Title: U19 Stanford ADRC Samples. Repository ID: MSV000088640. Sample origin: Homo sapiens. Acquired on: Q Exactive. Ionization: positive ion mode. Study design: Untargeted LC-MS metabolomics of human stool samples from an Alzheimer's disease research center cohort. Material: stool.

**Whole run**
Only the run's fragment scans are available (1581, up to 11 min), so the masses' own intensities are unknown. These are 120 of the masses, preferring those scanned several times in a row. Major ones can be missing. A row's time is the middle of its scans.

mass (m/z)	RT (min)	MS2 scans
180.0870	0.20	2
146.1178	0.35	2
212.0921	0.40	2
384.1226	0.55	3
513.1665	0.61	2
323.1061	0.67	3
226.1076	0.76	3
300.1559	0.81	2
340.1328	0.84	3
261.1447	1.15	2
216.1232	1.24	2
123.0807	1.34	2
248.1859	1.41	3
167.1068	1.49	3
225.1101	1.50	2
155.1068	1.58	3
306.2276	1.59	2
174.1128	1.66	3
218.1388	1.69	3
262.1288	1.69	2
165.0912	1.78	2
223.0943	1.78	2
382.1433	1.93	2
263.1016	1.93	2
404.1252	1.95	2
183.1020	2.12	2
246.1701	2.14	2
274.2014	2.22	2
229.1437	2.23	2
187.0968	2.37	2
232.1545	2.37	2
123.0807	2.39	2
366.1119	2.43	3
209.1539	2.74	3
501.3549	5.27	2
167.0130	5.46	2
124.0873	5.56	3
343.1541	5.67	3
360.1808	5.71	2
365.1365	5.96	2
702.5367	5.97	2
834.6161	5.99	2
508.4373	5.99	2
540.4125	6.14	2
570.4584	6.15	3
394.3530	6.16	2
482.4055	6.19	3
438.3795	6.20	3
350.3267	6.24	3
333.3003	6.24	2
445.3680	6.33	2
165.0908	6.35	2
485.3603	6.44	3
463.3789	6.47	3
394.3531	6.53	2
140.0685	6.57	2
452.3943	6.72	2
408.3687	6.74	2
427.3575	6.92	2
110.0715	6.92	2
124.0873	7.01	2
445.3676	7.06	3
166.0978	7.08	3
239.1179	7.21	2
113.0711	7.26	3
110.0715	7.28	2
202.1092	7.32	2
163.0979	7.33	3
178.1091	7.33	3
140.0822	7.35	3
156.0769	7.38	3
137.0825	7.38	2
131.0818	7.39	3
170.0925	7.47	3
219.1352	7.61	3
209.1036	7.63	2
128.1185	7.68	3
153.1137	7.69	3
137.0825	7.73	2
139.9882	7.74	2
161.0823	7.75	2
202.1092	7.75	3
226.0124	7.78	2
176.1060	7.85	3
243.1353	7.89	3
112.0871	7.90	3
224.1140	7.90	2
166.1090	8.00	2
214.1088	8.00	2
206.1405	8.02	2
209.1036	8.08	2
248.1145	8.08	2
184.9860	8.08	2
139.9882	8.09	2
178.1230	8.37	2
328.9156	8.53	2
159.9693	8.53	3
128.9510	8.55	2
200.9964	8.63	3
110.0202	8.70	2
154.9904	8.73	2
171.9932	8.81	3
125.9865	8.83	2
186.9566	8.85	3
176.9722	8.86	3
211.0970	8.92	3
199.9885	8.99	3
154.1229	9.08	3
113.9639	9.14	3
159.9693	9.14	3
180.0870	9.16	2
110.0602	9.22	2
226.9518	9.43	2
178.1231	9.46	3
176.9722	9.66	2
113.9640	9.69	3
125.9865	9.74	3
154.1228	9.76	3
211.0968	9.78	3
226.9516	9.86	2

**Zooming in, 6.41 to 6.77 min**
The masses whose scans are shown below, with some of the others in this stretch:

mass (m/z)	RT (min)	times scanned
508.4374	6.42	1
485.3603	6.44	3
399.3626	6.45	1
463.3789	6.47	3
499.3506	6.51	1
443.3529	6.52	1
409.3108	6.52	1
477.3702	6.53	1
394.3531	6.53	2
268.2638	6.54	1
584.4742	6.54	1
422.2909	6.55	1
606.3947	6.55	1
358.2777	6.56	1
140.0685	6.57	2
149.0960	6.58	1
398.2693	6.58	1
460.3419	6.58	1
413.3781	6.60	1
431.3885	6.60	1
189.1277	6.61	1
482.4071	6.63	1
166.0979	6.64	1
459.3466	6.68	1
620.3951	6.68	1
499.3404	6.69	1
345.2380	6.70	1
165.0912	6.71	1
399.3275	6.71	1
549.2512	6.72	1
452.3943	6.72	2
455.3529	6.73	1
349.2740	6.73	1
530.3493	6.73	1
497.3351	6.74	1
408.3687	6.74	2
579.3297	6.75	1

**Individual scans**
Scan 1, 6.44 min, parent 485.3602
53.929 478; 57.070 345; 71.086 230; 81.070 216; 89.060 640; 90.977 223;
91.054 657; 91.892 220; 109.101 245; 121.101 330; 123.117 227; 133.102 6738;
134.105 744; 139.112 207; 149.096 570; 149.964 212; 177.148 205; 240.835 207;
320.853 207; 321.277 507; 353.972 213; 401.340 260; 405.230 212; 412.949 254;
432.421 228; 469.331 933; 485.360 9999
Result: Likely formula C29H50O4 ([M+Na]+, ion C29H50NaO4+). Another ion of the same compound would help confirm this. Confidence 0.87.
Fragment ions: 57.070 C4H9+; 91.054 C7H7+; 121.101 C9H13+; 133.102 C10H13+; 149.096 C10H13O+; 321.277 C19H38NaO2+; 469.331 C28H46NaO4+ (loss of CH4); 485.360 C29H50NaO4+ (precursor)

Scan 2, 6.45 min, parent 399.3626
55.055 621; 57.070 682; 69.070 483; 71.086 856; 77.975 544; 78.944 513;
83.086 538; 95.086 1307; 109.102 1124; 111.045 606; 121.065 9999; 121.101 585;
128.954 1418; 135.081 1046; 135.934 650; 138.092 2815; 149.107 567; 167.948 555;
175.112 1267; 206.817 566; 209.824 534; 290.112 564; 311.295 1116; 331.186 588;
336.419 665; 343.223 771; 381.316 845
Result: Likely formula C28H46O ([M+H]+, ion C28H47O+). Confidence 0.79.
Fragment ions: 55.055 C4H7+; 57.070 C4H9+; 69.070 C5H9+; 71.086 C5H11+; 83.086 C6H11+; 95.086 C7H11+; 109.102 C8H13+; 121.065 C8H9O+; 121.101 C9H13+; 135.081 C9H11O+; 175.112 C12H15O+

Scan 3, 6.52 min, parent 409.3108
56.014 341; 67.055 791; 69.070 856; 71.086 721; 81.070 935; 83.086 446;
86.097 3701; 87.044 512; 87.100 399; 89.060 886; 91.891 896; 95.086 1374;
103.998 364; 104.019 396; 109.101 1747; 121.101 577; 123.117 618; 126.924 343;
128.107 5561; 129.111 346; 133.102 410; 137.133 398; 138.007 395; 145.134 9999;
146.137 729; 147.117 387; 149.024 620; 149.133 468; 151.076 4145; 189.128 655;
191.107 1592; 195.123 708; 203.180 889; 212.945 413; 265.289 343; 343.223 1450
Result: Small ions: 145.134 C7H17N2O+, 128.107 C7H14NO+, 123.117 C9H15+, 121.101 C9H13+, 109.101 C8H13+, 95.086 C7H11+, 89.060 C4H9O2+, 87.044 C4H7O2+, 86.097 C5H12N+, 81.070 C6H9+, 71.086 C5H11+, 69.070 C5H9+, 67.055 C5H7+. Possible markers: 86.097 (leucine or isoleucine immonium).

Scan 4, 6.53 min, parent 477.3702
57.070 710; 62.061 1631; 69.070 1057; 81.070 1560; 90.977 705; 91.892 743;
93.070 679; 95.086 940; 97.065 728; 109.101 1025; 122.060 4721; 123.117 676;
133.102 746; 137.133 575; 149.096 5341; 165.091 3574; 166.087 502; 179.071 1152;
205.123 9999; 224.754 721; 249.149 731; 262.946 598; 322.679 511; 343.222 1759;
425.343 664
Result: Small ions: 166.087 C9H12NO2+, 149.096 C10H13O+, 137.133 C10H17+, 133.102 C10H13+, 123.117 C9H15+, 122.060 C7H8NO+, 109.101 C8H13+, 97.065 C6H9O+, 95.086 C7H11+, 93.070 C7H9+, 81.070 C6H9+, 69.070 C5H9+, 62.061 C2H8NO+, 57.070 C4H9+. Ranked ion formulas (unconfirmed): C28H49N2O4+ 0.27.

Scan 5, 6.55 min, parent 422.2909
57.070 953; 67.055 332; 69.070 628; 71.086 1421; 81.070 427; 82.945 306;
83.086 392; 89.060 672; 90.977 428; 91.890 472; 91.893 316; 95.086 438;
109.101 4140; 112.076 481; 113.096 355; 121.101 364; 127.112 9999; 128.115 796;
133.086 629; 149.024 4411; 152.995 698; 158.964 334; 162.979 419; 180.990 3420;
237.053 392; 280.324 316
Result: Composition C24H40NO5+; not identified further. Confidence 0.94.
Fragment ions: 57.070 C4H9+; 69.070 C5H9+; 71.086 C5H11+; 81.070 C6H9+; 95.086 C7H11+; 109.101 C8H13+; 127.112 C8H15O+; 149.024 C8H5O3+
Chance of each structure for C24H36O5 [M+NH4]+: CCCCC(CC)COC(=O)c1ccccc1C(=O)OCC(CC)CCC(C)=O (in silico): 11%; none of these: 89%

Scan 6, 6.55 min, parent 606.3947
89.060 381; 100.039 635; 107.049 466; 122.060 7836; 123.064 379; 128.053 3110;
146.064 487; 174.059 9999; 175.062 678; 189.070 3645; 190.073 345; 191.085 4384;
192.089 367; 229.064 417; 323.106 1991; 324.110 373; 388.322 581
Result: Likely formula C33H55N3O5S ([M+H]+, ion C33H56N3O5S+). Confidence 0.92.
Fragment ions: 100.039 C4H6NO2+; 107.049 C7H7O+; 122.060 C7H8NO+; 128.053 C6H10NS+; 146.064 C6H12NOS+; 174.059 C7H12NO2S+; 229.064 C9H13N2O3S+; 388.322 C25H42NO2+
Chance of each structure for C33H55N3O5S [M+H]+: CCCCCCCCCCCCCCCCCC(=O)NC(C(=O)NCC1NC(C(=O)O)C(C)(C)S1)c1ccc(O)cc1 (in silico): 14%; CCCCCCCCCCCCCCCCCC(=O)Oc1ccc(C(N)C(=O)NCC2NC(C(=O)O)C(C)(C)S2)cc1 (in silico): 3%; none of these: 83%

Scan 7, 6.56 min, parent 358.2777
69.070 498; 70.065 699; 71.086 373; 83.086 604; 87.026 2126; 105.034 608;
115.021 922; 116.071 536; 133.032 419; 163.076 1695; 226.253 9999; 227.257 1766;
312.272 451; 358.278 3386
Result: Formula only (level 4): C20H39NO2S, [M+H]+.
Fragment ions: 69.070 C5H9+; 70.065 C4H8N+; 83.086 C6H11+; 87.026 C4H7S+; 105.034 C7H5O+; 115.021 C5H7OS+; 116.071 C5H10NO2+; 133.032 C5H9O2S+; 226.253 C15H32N+; 312.272 C19H38NS+ (loss of CH2O2); 358.278 C20H40NO2S+ (precursor)

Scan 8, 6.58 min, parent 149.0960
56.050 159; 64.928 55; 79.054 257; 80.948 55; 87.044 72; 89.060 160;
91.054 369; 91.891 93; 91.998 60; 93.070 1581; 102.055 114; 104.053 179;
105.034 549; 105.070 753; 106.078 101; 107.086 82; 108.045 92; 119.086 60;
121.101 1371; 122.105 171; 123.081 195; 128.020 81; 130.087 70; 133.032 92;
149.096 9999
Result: Composition C10H13O+; not identified further. May be an in-source fragment. Confidence 1.00.
Fragment ions: 79.054 C6H7+ (loss of C4H6O); 91.054 C7H7+ (loss of C3H6O); 93.070 C7H9+ (loss of C3H4O); 105.034 C7H5O+ (loss of C3H8); 105.070 C8H9+ (loss of C2H4O); 107.086 C8H11+ (loss of C2H2O); 121.101 C9H13+ (loss of CO); 123.081 C8H11O+ (loss of C2H2); 149.096 C10H13O+ (precursor)

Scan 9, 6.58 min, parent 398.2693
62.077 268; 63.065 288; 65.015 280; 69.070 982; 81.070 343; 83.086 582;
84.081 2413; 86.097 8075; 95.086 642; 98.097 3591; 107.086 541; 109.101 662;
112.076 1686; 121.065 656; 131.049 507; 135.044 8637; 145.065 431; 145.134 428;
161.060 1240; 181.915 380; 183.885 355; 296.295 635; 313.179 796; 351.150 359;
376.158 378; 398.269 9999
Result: Likely formula C25H35NO3 ([M+H]+, ion C25H36NO3+). Confidence 0.97.
Fragment ions: 69.070 C5H9+; 83.086 C6H11+; 84.081 C5H10N+; 86.097 C5H12N+; 95.086 C7H11+; 98.097 C6H12N+; 107.086 C8H11+; 109.101 C8H13+; 112.076 C6H10NO+; 121.065 C8H9O+; 131.049 C9H7O+; 135.044 C8H7O2+; 145.065 C10H9O+; 161.060 C10H9O2+; 313.179 C20H25O3+ (loss of C5H11N); 398.269 C25H36NO3+ (precursor)
Chance of each structure for C25H35NO3 [M+H]+: O=C(C=CCCCCCCCCC=Cc1ccc2c(c1)OCO2)N1CCCCC1: 48%; none of these: 52%

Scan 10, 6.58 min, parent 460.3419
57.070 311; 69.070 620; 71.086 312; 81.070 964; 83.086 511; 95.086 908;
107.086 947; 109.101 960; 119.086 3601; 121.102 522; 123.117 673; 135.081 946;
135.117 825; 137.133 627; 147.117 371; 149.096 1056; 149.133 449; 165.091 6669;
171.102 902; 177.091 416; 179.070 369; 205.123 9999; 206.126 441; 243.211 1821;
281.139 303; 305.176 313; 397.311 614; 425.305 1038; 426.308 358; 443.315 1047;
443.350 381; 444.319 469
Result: Composition C28H46NO4+; not identified further. Confidence 0.99.
Fragment ions: 69.070 C5H9+; 81.070 C6H9+; 83.086 C6H11+; 95.086 C7H11+; 107.086 C8H11+; 109.101 C8H13+; 119.086 C9H11+; 121.102 C9H13+; 123.117 C9H15+; 135.081 C9H11O+; 135.117 C10H15+; 137.133 C10H17+; 149.096 C10H13O+; 149.133 C11H17+; 165.091 C10H13O2+; 171.102 C9H15O3+; 177.091 C11H13O2+; 205.123 C13H17O2+; 243.211 C18H27+; 397.311 C27H41O2+ (loss of CH5NO2); 425.305 C28H41O3+ (loss of H2O + NH3); 443.315 C28H43O4+ (loss of NH3)

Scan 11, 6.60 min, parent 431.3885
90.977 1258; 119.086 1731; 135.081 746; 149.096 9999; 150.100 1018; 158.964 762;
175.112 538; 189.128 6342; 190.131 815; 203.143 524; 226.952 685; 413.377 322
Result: Composition C29H51O2+; not identified further. Confidence 0.96.
Fragment ions: 119.086 C9H11+; 135.081 C9H11O+; 149.096 C10H13O+; 175.112 C12H15O+; 189.128 C13H17O+; 203.143 C14H19O+

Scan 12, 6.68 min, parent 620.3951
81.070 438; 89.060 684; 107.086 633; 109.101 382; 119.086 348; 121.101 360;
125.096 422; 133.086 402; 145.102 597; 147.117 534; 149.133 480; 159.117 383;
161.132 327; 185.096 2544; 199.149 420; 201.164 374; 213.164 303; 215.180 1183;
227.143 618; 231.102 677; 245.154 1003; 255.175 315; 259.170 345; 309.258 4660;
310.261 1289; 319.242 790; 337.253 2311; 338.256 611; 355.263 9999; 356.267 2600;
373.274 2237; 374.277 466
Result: Likely formula C38H50O6 ([M+NH4]+, ion C38H54NO6+). Confidence 0.93. Likely class: Steroids and steroid derivatives.
Fragment ions: 81.070 C6H9+; 107.086 C8H11+; 125.096 C8H13O+; 145.102 C11H13+; 147.117 C11H15+; 149.133 C11H17+; 185.096 C13H13O+; 199.149 C15H19+; 215.180 C16H23+; 227.143 C16H19O+; 231.102 C14H15O3+; 245.154 C16H21O2+; 309.258 C23H33+; 319.242 C24H31+; 337.253 C24H33O+; 355.263 C24H35O2+; 373.274 C24H37O3+
Chance of each structure for C38H50O6 [M+NH4]+: COc1ccc2cc(C(C)C(=O)OC3CCC4(C)C(CCC5C4CC(=O)C4(C)C(C(C)CCC(=O)O)CCC54)C3)ccc2c1 (in silico): 21%; none of these: 79%

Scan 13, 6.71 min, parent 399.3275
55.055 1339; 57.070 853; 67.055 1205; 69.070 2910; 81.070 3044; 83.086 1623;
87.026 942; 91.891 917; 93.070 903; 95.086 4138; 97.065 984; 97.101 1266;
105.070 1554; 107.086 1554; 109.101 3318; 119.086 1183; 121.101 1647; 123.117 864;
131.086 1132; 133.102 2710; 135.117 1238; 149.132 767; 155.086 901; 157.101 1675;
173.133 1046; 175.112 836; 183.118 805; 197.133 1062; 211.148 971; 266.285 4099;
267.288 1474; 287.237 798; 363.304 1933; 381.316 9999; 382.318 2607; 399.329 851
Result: Composition C27H43O2+; not identified further. Confidence 0.99. Likely class: Steroids and steroid derivatives.
Fragment ions: 55.055 C4H7+; 57.070 C4H9+; 67.055 C5H7+; 69.070 C5H9+; 81.070 C6H9+; 83.086 C6H11+; 93.070 C7H9+; 95.086 C7H11+; 97.065 C6H9O+; 97.101 C7H13+; 105.070 C8H9+; 107.086 C8H11+; 109.101 C8H13+; 119.086 C9H11+; 121.101 C9H13+; 123.117 C9H15+; 131.086 C10H11+; 133.102 C10H13+; 135.117 C10H15+; 149.132 C11H17+; 155.086 C12H11+; 157.101 C12H13+; 173.133 C13H17+; 175.112 C12H15O+; 183.118 C14H15+; 197.133 C15H17+; 211.148 C16H19+; 287.237 C20H31O+; 363.304 C27H39+ (loss of 2 H2O); 381.316 C27H41O+ (loss of H2O); 399.329 C27H43O2+ (precursor)

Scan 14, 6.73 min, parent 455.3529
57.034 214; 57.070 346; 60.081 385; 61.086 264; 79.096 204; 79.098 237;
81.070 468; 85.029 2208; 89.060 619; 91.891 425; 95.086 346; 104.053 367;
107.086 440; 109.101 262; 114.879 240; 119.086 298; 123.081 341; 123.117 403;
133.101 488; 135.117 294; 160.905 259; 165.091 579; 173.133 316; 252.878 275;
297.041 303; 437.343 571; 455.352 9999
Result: Composition C30H47O3+; not identified further. Confidence 0.98.
Fragment ions: 57.034 C3H5O+; 57.070 C4H9+; 81.070 C6H9+; 85.029 C4H5O2+; 95.086 C7H11+; 107.086 C8H11+; 109.101 C8H13+; 119.086 C9H11+; 123.081 C8H11O+; 123.117 C9H15+; 133.101 C10H13+; 135.117 C10H15+; 165.091 C10H13O2+; 173.133 C13H17+; 437.343 C30H45O2+ (loss of H2O); 455.352 C30H47O3+ (precursor)

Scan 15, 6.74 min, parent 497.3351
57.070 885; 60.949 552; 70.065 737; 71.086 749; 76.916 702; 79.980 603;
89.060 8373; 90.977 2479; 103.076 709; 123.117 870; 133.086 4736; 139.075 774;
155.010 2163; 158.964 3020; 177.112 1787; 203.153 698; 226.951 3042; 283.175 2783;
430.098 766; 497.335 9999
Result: Small ions: 133.086 C6H13O3+, 123.117 C9H15+, 103.076 C5H11O2+, 89.060 C4H9O2+, 71.086 C5H11+, 70.065 C4H8N+, 57.070 C4H9+. Possible markers: 133.086 (polyethylene glycol unit), 89.060 (polyethylene glycol unit).

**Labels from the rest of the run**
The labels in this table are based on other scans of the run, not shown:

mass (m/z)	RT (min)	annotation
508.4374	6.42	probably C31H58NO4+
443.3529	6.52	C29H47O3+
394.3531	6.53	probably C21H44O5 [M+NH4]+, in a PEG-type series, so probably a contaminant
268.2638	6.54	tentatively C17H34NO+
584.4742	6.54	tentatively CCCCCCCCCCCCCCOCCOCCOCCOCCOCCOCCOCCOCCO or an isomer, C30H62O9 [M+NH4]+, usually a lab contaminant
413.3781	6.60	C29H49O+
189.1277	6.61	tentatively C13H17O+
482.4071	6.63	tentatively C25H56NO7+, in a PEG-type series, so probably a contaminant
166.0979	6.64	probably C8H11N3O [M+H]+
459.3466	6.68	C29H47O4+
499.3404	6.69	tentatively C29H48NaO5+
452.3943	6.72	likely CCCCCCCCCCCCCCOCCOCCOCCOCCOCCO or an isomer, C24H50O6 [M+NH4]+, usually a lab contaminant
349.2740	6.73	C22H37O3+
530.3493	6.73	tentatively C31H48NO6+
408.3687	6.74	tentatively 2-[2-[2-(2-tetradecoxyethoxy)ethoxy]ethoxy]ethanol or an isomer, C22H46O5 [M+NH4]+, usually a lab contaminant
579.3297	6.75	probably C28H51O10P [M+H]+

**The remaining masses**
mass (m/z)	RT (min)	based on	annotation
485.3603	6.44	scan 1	probably C29H50O4 [M+Na]+
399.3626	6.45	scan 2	probably C28H46O [M+H]+
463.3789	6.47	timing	probably [M+H]+ of the molecule that gives 485.3603 (C29H50O4)
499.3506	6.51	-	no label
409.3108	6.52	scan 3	no label
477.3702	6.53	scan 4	no label
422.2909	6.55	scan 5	C24H40NO5+
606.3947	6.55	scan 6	probably C33H55N3O5S [M+H]+
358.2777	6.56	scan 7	probably C20H39NO2S [M+H]+
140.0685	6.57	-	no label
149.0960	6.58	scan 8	C10H13O+
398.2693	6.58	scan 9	probably C25H35NO3 [M+H]+
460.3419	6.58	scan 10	C28H46NO4+
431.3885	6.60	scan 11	C29H51O2+
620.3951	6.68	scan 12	probably C38H50O6 [M+NH4]+
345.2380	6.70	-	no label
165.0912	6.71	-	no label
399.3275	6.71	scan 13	C27H43O2+
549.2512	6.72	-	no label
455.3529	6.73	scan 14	C30H47O3+
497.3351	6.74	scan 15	no label

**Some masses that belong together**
- At 6.44 min, 2 masses probably come from one molecule, C29H50O4: 485.3603 [M+Na]+ and 463.3789 [M+H]+.